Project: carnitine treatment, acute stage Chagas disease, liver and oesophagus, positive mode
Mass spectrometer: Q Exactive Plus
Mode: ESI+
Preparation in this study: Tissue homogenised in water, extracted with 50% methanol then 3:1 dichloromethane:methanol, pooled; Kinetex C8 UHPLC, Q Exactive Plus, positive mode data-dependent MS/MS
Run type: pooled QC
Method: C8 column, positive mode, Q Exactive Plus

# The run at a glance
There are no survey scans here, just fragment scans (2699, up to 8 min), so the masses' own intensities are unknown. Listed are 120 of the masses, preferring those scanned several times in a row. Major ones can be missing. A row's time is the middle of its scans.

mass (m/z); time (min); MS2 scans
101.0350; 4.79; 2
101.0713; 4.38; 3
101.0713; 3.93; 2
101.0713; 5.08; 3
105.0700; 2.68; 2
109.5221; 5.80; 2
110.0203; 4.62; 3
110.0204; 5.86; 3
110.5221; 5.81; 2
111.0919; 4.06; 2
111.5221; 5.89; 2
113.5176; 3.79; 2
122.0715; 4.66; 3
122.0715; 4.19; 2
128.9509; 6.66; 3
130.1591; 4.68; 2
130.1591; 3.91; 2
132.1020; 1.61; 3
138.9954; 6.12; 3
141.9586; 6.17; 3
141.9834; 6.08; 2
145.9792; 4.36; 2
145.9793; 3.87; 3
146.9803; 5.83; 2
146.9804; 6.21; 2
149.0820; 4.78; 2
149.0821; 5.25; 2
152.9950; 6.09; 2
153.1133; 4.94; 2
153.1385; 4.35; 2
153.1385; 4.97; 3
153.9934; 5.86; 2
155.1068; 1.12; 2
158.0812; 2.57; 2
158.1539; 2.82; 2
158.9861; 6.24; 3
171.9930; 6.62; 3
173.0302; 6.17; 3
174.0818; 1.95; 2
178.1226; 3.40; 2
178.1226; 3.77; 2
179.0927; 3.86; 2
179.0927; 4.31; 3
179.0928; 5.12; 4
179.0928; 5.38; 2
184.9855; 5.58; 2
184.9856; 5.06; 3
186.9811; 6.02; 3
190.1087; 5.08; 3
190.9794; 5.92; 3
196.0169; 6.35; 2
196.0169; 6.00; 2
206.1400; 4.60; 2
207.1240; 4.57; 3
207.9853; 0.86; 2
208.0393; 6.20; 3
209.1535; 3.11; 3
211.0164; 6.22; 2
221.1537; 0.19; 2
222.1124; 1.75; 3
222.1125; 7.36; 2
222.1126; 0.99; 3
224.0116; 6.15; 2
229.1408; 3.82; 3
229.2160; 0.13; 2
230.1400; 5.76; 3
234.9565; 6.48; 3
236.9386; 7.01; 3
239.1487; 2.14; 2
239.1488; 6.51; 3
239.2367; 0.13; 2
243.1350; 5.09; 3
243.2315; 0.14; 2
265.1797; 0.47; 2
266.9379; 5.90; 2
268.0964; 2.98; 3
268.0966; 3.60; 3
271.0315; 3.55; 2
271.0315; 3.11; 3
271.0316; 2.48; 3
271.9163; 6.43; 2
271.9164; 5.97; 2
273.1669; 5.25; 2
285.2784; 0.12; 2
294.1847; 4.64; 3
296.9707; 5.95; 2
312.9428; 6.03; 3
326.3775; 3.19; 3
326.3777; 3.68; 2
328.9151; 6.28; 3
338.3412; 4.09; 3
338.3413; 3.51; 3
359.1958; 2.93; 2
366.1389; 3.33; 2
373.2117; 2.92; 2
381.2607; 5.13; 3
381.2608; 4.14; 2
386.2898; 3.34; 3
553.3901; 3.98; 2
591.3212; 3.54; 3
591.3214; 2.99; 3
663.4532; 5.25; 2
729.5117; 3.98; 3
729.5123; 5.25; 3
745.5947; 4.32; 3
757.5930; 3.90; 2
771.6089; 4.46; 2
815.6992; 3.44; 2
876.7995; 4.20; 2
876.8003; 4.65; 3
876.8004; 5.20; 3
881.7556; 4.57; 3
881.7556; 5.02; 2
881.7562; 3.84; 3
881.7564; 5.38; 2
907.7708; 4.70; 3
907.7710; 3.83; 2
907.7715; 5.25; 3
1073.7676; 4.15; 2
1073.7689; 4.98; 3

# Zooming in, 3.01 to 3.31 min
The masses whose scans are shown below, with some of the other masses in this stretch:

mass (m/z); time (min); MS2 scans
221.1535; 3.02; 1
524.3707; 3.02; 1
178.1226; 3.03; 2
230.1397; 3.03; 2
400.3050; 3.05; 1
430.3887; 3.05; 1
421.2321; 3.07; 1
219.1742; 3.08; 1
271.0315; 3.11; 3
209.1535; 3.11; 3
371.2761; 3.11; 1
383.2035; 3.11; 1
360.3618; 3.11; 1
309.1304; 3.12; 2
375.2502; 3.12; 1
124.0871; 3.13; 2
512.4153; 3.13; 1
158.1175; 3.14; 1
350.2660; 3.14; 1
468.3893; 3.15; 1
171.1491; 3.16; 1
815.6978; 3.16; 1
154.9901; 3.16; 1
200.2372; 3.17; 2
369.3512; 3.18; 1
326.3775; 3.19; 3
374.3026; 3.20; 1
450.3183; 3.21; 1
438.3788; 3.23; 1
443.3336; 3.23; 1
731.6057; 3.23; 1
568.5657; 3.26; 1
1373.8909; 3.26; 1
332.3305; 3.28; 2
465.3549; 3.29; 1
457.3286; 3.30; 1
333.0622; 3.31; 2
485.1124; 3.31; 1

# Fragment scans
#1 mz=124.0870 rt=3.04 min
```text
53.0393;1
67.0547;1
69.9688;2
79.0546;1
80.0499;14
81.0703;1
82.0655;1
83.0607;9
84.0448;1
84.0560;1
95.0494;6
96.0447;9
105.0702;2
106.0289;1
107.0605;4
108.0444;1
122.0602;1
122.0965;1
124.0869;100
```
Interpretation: The ion is C6H10N3+. Confidence 1.00.
Peak assignments: 53.0393: C4H5+ (loss of C2H5N3) | 67.0547: C5H7+ (loss of CH3N3) | 80.0499: C5H6N+ (loss of CH4N2) | 82.0655: C5H8N+ (loss of CH2N2) | 83.0607: C4H7N2+ (loss of C2H3N) | 84.0560: C3H6N3+ (loss of C3H4) | 107.0605: C6H7N2+ (loss of NH3) | 124.0869: C6H10N3+ (precursor)

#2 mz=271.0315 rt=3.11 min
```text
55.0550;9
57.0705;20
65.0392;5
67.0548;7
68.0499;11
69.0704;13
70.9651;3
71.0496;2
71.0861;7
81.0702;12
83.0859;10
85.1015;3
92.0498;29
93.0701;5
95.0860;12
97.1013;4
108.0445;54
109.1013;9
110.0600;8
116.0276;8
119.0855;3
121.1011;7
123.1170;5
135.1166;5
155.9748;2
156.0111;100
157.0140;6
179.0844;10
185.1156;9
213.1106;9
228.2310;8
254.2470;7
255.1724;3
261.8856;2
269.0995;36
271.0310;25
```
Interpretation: [M+H]+ of C9H10N4O2S2; best candidate, uncertain: sulfamethizole, Cc1nnc(NS(=O)(=O)c2ccc(N)cc2)s1. Confidence 0.62. Class: Benzene and substituted derivatives.
Peak assignments: 55.0550: C4H7+ | 65.0392: C5H5+ | 67.0548: C5H7+ | 68.0499: C4H6N+ | 69.0704: C5H9+ | 81.0702: C6H9+ | 83.0859: C6H11+ | 92.0498: C6H6N+ | 93.0701: C7H9+ | 95.0860: C7H11+ | 108.0445: C6H6NO+ | 110.0600: C6H8NO+ | 116.0276: C3H6N3S+ | 156.0111: C6H6NO2S+ | 271.0310: C9H11N4O2S2+ (precursor)
Structure candidates for C9H10N4O2S2 [M+H]+, most likely first: sulfamethizole, Cc1nnc(NS(=O)(=O)c2ccc(N)cc2)s1, p=0.62 | something else, p=0.38

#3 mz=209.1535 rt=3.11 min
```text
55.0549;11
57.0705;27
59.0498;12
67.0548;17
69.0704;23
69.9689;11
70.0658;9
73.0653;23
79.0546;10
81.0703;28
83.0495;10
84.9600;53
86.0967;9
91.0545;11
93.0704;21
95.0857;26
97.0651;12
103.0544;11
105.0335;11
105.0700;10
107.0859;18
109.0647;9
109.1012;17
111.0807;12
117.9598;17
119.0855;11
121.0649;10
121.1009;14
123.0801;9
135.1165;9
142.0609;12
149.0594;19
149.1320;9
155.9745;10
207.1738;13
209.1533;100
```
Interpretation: Losses from the precursor: C2H4O2 to 149.1320. Fragments with one fitting formula: 149.1320 C11H17+, 135.1165 C10H15+, 121.1009 C9H13+, 121.0649 C8H9O+, 119.0855 C9H11+, 111.0807 C7H11O+, 109.1012 C8H13+, 109.0647 C7H9O+, 107.0859 C8H11+, 105.0700 C8H9+, 97.0651 C6H9O+, 95.0857 C7H11+, 93.0704 C7H9+, 91.0545 C7H7+, 86.0967 C5H12N+, 83.0495 C5H7O+, 81.0703 C6H9+, 79.0546 C6H7+, 73.0653 C4H9O+, 69.0704 C5H9+, 67.0548 C5H7+, 59.0498 C3H7O+, 57.0705 C4H9+.

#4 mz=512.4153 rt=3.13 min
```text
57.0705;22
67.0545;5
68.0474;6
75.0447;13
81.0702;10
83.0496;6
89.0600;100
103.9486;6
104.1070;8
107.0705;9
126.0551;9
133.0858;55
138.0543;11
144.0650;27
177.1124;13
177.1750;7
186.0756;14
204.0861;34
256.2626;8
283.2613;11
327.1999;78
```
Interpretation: Tentative composition C26H58NO8+. Confidence 0.76.
Peak assignments: 57.0705: C4H9+ | 67.0545: C5H7+ | 75.0447: C3H7O2+ | 81.0702: C6H9+ | 83.0496: C5H7O+ | 89.0600: C4H9O2+ | 107.0705: C4H11O3+ | 133.0858: C6H13O3+ | 177.1124: C8H17O4+ | 186.0756: C8H12NO4+ | 204.0861: C8H14NO5+ | 256.2626: C16H34NO+

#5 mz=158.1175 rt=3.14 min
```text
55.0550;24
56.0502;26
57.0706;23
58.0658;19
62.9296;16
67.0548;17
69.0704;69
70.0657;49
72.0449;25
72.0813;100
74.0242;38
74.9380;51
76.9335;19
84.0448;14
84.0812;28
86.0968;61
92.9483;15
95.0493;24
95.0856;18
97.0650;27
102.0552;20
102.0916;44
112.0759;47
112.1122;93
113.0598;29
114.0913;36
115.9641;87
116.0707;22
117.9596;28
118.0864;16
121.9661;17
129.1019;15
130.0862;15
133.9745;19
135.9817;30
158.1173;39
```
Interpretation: Likely formula C8H15NO2 ([M+H]+, ion C8H16NO2+). Confidence 0.92. Class: Carboxylic acids and derivatives.
Peak assignments: 55.0550: C4H7+ | 56.0502: C3H6N+ | 57.0706: C4H9+ | 58.0658: C3H8N+ | 67.0548: C5H7+ (loss of C3H9NO2) | 69.0704: C5H9+ (loss of C3H7NO2) | 70.0657: C4H8N+ (loss of C4H8O2) | 72.0449: C3H6NO+ (loss of C5H10O) | 72.0813: C4H10N+ (loss of C4H6O2) | 74.0242: C2H4NO2+ (loss of C6H12) | 84.0448: C4H6NO+ (loss of C4H10O) | 84.0812: C5H10N+ (loss of C3H6O2) | 86.0968: C5H12N+ (loss of C3H4O2) | 95.0493: C6H7O+ | 95.0856: C7H11+ (loss of CH5NO2) | 97.0650: C6H9O+ (loss of C2H7NO) | 102.0552: C4H8NO2+ (loss of C4H8) | 102.0916: C5H12NO+ (loss of C3H4O) | 112.0759: C6H10NO+ (loss of C2H6O) | 112.1122: C7H14N+ (loss of CH2O2) | 113.0598: C6H9O2+ (loss of C2H7N) | 114.0913: C6H12NO+ (loss of C2H4O) | 116.0707: C5H10NO2+ (loss of C3H6) | 118.0864: C5H12NO2+ (loss of C3H4) | 130.0862: C6H12NO2+ (loss of C2H4) | 158.1173: C8H16NO2+ (precursor)

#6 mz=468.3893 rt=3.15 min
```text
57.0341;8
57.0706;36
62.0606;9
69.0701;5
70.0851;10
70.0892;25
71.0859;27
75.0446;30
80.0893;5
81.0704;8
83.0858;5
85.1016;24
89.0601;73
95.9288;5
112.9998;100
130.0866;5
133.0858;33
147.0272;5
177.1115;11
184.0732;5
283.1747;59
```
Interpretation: Tentative composition C24H54NO7+. Confidence 0.51.
Peak assignments: 57.0341: C3H5O+ | 57.0706: C4H9+ | 69.0701: C5H9+ | 71.0859: C5H11+ | 75.0446: C3H7O2+ | 81.0704: C6H9+ | 83.0858: C6H11+ | 85.1016: C6H13+ | 283.1747: C12H27O7+
Structure candidates for C24H50O7 [M+NH4]+, most likely first: Hexaethylene glycol monododecyl ether, CCCCCCCCCCCCOCCOCCOCCOCCOCCOCCO, p=0.34 | something else, p=0.66

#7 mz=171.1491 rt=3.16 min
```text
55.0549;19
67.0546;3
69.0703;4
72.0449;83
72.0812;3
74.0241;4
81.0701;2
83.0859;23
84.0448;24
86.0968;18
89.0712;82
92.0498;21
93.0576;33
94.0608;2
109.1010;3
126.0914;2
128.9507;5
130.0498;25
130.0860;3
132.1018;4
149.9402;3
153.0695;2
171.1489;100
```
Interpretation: Likely formula C9H18N2O ([M+H]+, ion C9H19N2O+). Confidence 0.88.
Peak assignments: 55.0549: C4H7+ | 69.0703: C5H9+ | 72.0449: C3H6NO+ (loss of C6H13N) | 72.0812: C4H10N+ (loss of C5H9NO) | 83.0859: C6H11+ (loss of C3H8N2O) | 84.0448: C4H6NO+ (loss of C5H13N) | 86.0968: C5H12N+ (loss of C4H7NO) | 89.0712: C3H9N2O+ (loss of C6H10) | 92.0498: C6H6N+ | 93.0576: C6H7N+• | 171.1489: C9H19N2O+ (precursor)
Structure candidates for C9H18N2O [M+H]+, most likely first: 3-Cyclohexyl-1,1-dimethylurea, CN(C)C(=O)NC1CCCCC1, p=0.35 | something else, p=0.65

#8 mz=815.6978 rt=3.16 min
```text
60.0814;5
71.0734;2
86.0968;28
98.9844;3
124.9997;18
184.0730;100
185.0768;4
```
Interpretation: SM 42:1;O2, C47H95N2O6P, [M+H]+; sphingomyelin by its class-specific fragments.
Peak assignments: 60.0814: C3H10N+ | 86.0968: C5H12N+ | 124.9997: C2H6O4P+ | 184.0730: C5H15NO4P+

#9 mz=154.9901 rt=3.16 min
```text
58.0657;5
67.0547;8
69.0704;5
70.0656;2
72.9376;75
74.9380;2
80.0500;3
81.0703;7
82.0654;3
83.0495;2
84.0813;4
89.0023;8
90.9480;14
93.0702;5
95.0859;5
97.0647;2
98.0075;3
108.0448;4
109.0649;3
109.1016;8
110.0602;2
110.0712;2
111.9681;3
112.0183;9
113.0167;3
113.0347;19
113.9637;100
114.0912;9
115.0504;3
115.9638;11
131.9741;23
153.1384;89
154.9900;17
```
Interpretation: Likely inorganic or metal-containing ion. A better scan would help confirm this. Confidence 0.78.

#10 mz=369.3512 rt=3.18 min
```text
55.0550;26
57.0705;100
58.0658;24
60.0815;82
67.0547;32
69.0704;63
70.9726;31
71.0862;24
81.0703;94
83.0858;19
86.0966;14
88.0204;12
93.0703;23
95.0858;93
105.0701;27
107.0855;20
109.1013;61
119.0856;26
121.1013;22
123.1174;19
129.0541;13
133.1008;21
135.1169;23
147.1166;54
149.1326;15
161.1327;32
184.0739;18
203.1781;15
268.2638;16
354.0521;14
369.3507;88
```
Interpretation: Fragments with one fitting formula: 161.1327 C12H17+, 149.1326 C11H17+, 147.1166 C11H15+, 135.1169 C10H15+, 133.1008 C10H13+, 123.1174 C9H15+, 121.1013 C9H13+, 119.0856 C9H11+, 109.1013 C8H13+, 107.0855 C8H11+, 105.0701 C8H9+, 95.0858 C7H11+, 93.0703 C7H9+, 86.0966 C5H12N+, 83.0858 C6H11+, 81.0703 C6H9+, 71.0862 C5H11+, 69.0704 C5H9+, 67.0547 C5H7+, 60.0815 C3H10N+, 57.0705 C4H9+.

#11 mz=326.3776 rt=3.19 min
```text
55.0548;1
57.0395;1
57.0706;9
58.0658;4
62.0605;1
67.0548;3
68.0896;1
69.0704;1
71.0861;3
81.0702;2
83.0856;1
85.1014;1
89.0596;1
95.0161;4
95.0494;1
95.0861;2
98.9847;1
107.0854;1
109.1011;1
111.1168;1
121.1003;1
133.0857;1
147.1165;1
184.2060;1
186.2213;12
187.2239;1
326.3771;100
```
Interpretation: [M]+ of C22H48N; probably Didecyl-dimethylammonium, CCCCCCCCCC[N+](C)(C)CCCCCCCCCC or a near isomer. Confidence 0.89. Class: Organonitrogen compounds.
Peak assignments: 55.0548: C4H7+ | 57.0706: C4H9+ | 58.0658: C3H8N+ | 69.0704: C5H9+ | 71.0861: C5H11+ | 83.0856: C6H11+ | 85.1014: C6H13+ | 111.1168: C8H15+ | 184.2060: C12H26N+ | 186.2213: C12H28N+ | 326.3771: C22H48N+ (precursor)

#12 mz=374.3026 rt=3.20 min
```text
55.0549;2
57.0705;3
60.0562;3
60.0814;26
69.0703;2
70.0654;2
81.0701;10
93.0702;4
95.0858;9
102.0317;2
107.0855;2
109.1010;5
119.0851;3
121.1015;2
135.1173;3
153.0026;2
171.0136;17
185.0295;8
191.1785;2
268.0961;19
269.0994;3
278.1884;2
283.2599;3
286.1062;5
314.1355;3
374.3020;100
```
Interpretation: The ion is C22H41NNaO2+. Another ion of the same compound would help confirm this. Confidence 0.98.
Peak assignments: 55.0549: C4H7+ | 57.0705: C4H9+ | 60.0814: C3H10N+ | 69.0703: C5H9+ | 70.0654: C4H8N+ | 81.0701: C6H9+ | 93.0702: C7H9+ | 95.0858: C7H11+ | 102.0317: C5H5NNa+ | 107.0855: C8H11+ | 109.1010: C8H13+ | 119.0851: C9H11+ | 121.1015: C9H13+ | 135.1173: C10H15+ | 191.1785: C14H23+ | 374.3020: C22H41NNaO2+ (precursor)

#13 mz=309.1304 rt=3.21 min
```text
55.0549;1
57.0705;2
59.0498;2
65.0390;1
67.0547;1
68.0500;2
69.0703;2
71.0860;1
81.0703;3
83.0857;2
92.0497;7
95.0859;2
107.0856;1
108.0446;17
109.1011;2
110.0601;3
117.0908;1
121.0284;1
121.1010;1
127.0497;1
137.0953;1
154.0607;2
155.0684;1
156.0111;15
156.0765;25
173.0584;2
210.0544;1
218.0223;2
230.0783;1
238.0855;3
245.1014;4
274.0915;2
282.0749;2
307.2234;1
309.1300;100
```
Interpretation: Tentative composition C14H22NaO6+. A better scan would help confirm this.

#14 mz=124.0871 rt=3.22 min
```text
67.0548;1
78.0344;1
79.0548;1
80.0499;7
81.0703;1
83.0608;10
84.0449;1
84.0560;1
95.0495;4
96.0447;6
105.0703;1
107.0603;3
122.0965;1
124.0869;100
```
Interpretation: The ion is C6H10N3+. Confidence 1.00.
Peak assignments: 67.0548: C5H7+ (loss of CH3N3) | 78.0344: C5H4N+ (loss of CH6N2) | 80.0499: C5H6N+ (loss of CH4N2) | 83.0608: C4H7N2+ (loss of C2H3N) | 84.0560: C3H6N3+ (loss of C3H4) | 107.0603: C6H7N2+ (loss of NH3) | 124.0869: C6H10N3+ (precursor)

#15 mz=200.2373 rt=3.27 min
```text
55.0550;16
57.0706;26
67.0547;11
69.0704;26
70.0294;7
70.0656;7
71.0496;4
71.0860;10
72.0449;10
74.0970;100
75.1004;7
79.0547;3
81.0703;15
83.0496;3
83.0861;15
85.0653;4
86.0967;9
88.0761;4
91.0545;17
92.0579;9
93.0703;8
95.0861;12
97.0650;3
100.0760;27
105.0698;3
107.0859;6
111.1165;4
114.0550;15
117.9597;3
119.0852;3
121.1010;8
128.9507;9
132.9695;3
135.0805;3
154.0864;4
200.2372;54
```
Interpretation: Tentative composition C13H30N+. Confidence 0.81.
Peak assignments: 55.0550: C4H7+ | 57.0706: C4H9+ | 69.0704: C5H9+ | 71.0860: C5H11+ | 74.0970: C4H12N+ | 83.0861: C6H11+ | 86.0967: C5H12N+ | 200.2372: C13H30N+ (precursor)

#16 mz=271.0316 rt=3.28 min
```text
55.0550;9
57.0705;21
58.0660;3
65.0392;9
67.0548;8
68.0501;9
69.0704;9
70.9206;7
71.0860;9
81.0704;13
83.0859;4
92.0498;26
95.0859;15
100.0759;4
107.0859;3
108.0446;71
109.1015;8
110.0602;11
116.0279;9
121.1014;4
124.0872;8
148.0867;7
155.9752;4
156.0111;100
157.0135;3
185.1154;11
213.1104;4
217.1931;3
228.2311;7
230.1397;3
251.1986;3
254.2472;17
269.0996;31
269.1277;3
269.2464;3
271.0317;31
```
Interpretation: [M+H]+ of C9H10N4O2S2; best candidate, uncertain: sulfamethizole, Cc1nnc(NS(=O)(=O)c2ccc(N)cc2)s1. Confidence 0.63. Class: Benzene and substituted derivatives.
Peak assignments: 55.0550: C4H7+ | 65.0392: C5H5+ | 67.0548: C5H7+ | 68.0501: C4H6N+ | 69.0704: C5H9+ | 81.0704: C6H9+ | 83.0859: C6H11+ | 92.0498: C6H6N+ | 95.0859: C7H11+ | 108.0446: C6H6NO+ | 110.0602: C6H8NO+ | 116.0279: C3H6N3S+ | 124.0872: C6H10N3+ | 148.0867: C8H10N3+ | 156.0111: C6H6NO2S+ | 271.0317: C9H11N4O2S2+ (precursor)
Structure candidates for C9H10N4O2S2 [M+H]+, most likely first: sulfamethizole, Cc1nnc(NS(=O)(=O)c2ccc(N)cc2)s1, p=0.63 | something else, p=0.37

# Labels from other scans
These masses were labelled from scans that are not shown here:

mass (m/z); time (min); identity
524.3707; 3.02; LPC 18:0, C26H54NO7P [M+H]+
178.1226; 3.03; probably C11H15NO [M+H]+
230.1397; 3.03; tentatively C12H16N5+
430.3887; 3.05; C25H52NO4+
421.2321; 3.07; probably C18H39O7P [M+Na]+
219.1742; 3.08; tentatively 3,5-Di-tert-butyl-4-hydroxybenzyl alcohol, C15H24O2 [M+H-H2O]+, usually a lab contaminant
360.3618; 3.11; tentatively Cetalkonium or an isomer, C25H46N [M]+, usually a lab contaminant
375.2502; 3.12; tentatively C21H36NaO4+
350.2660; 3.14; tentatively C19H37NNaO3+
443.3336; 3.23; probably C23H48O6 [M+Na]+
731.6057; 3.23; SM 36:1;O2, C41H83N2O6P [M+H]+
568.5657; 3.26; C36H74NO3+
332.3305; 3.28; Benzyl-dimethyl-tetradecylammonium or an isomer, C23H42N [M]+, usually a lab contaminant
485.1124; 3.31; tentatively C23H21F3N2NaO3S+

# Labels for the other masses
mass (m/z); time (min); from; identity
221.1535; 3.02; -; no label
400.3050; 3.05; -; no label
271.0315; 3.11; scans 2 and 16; tentatively sulfamethizole, C9H10N4O2S2 [M+H]+, often an added standard
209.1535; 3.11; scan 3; no label
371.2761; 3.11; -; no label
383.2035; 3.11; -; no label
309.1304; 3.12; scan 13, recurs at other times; tentatively C14H22NaO6+ (perhaps background, or a peak's tail)
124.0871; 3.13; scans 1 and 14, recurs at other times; C6H10N3+ (perhaps background, or a peak's tail)
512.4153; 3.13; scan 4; tentatively C26H58NO8+
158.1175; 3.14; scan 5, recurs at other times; probably C8H15NO2 [M+H]+ (perhaps background, or a peak's tail)
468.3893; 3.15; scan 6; tentatively C24H54NO7+
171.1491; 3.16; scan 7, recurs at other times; probably C9H18N2O [M+H]+ (perhaps background, or a peak's tail)
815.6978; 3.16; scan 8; SM 42:1;O2, C47H95N2O6P [M+H]+
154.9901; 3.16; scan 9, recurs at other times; probably an inorganic or metal-containing ion (perhaps background, or a peak's tail)
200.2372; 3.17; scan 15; tentatively C13H30N+
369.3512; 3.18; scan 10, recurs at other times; no label (perhaps background, or a peak's tail)
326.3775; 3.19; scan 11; likely Didecyl-dimethylammonium or an isomer, C22H48N [M]+, usually a lab contaminant
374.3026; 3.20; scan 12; probably C22H41NNaO2+
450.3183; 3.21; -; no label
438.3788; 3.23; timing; probably [M+NH4]+ of the molecule that gives 443.3336 (C23H48O6)
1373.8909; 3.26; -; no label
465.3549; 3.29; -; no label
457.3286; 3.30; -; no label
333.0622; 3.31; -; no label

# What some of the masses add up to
- At 3.23 min, 2 masses probably come from one molecule, C23H48O6: 443.3336 [M+Na]+ and 438.3788 [M+NH4]+.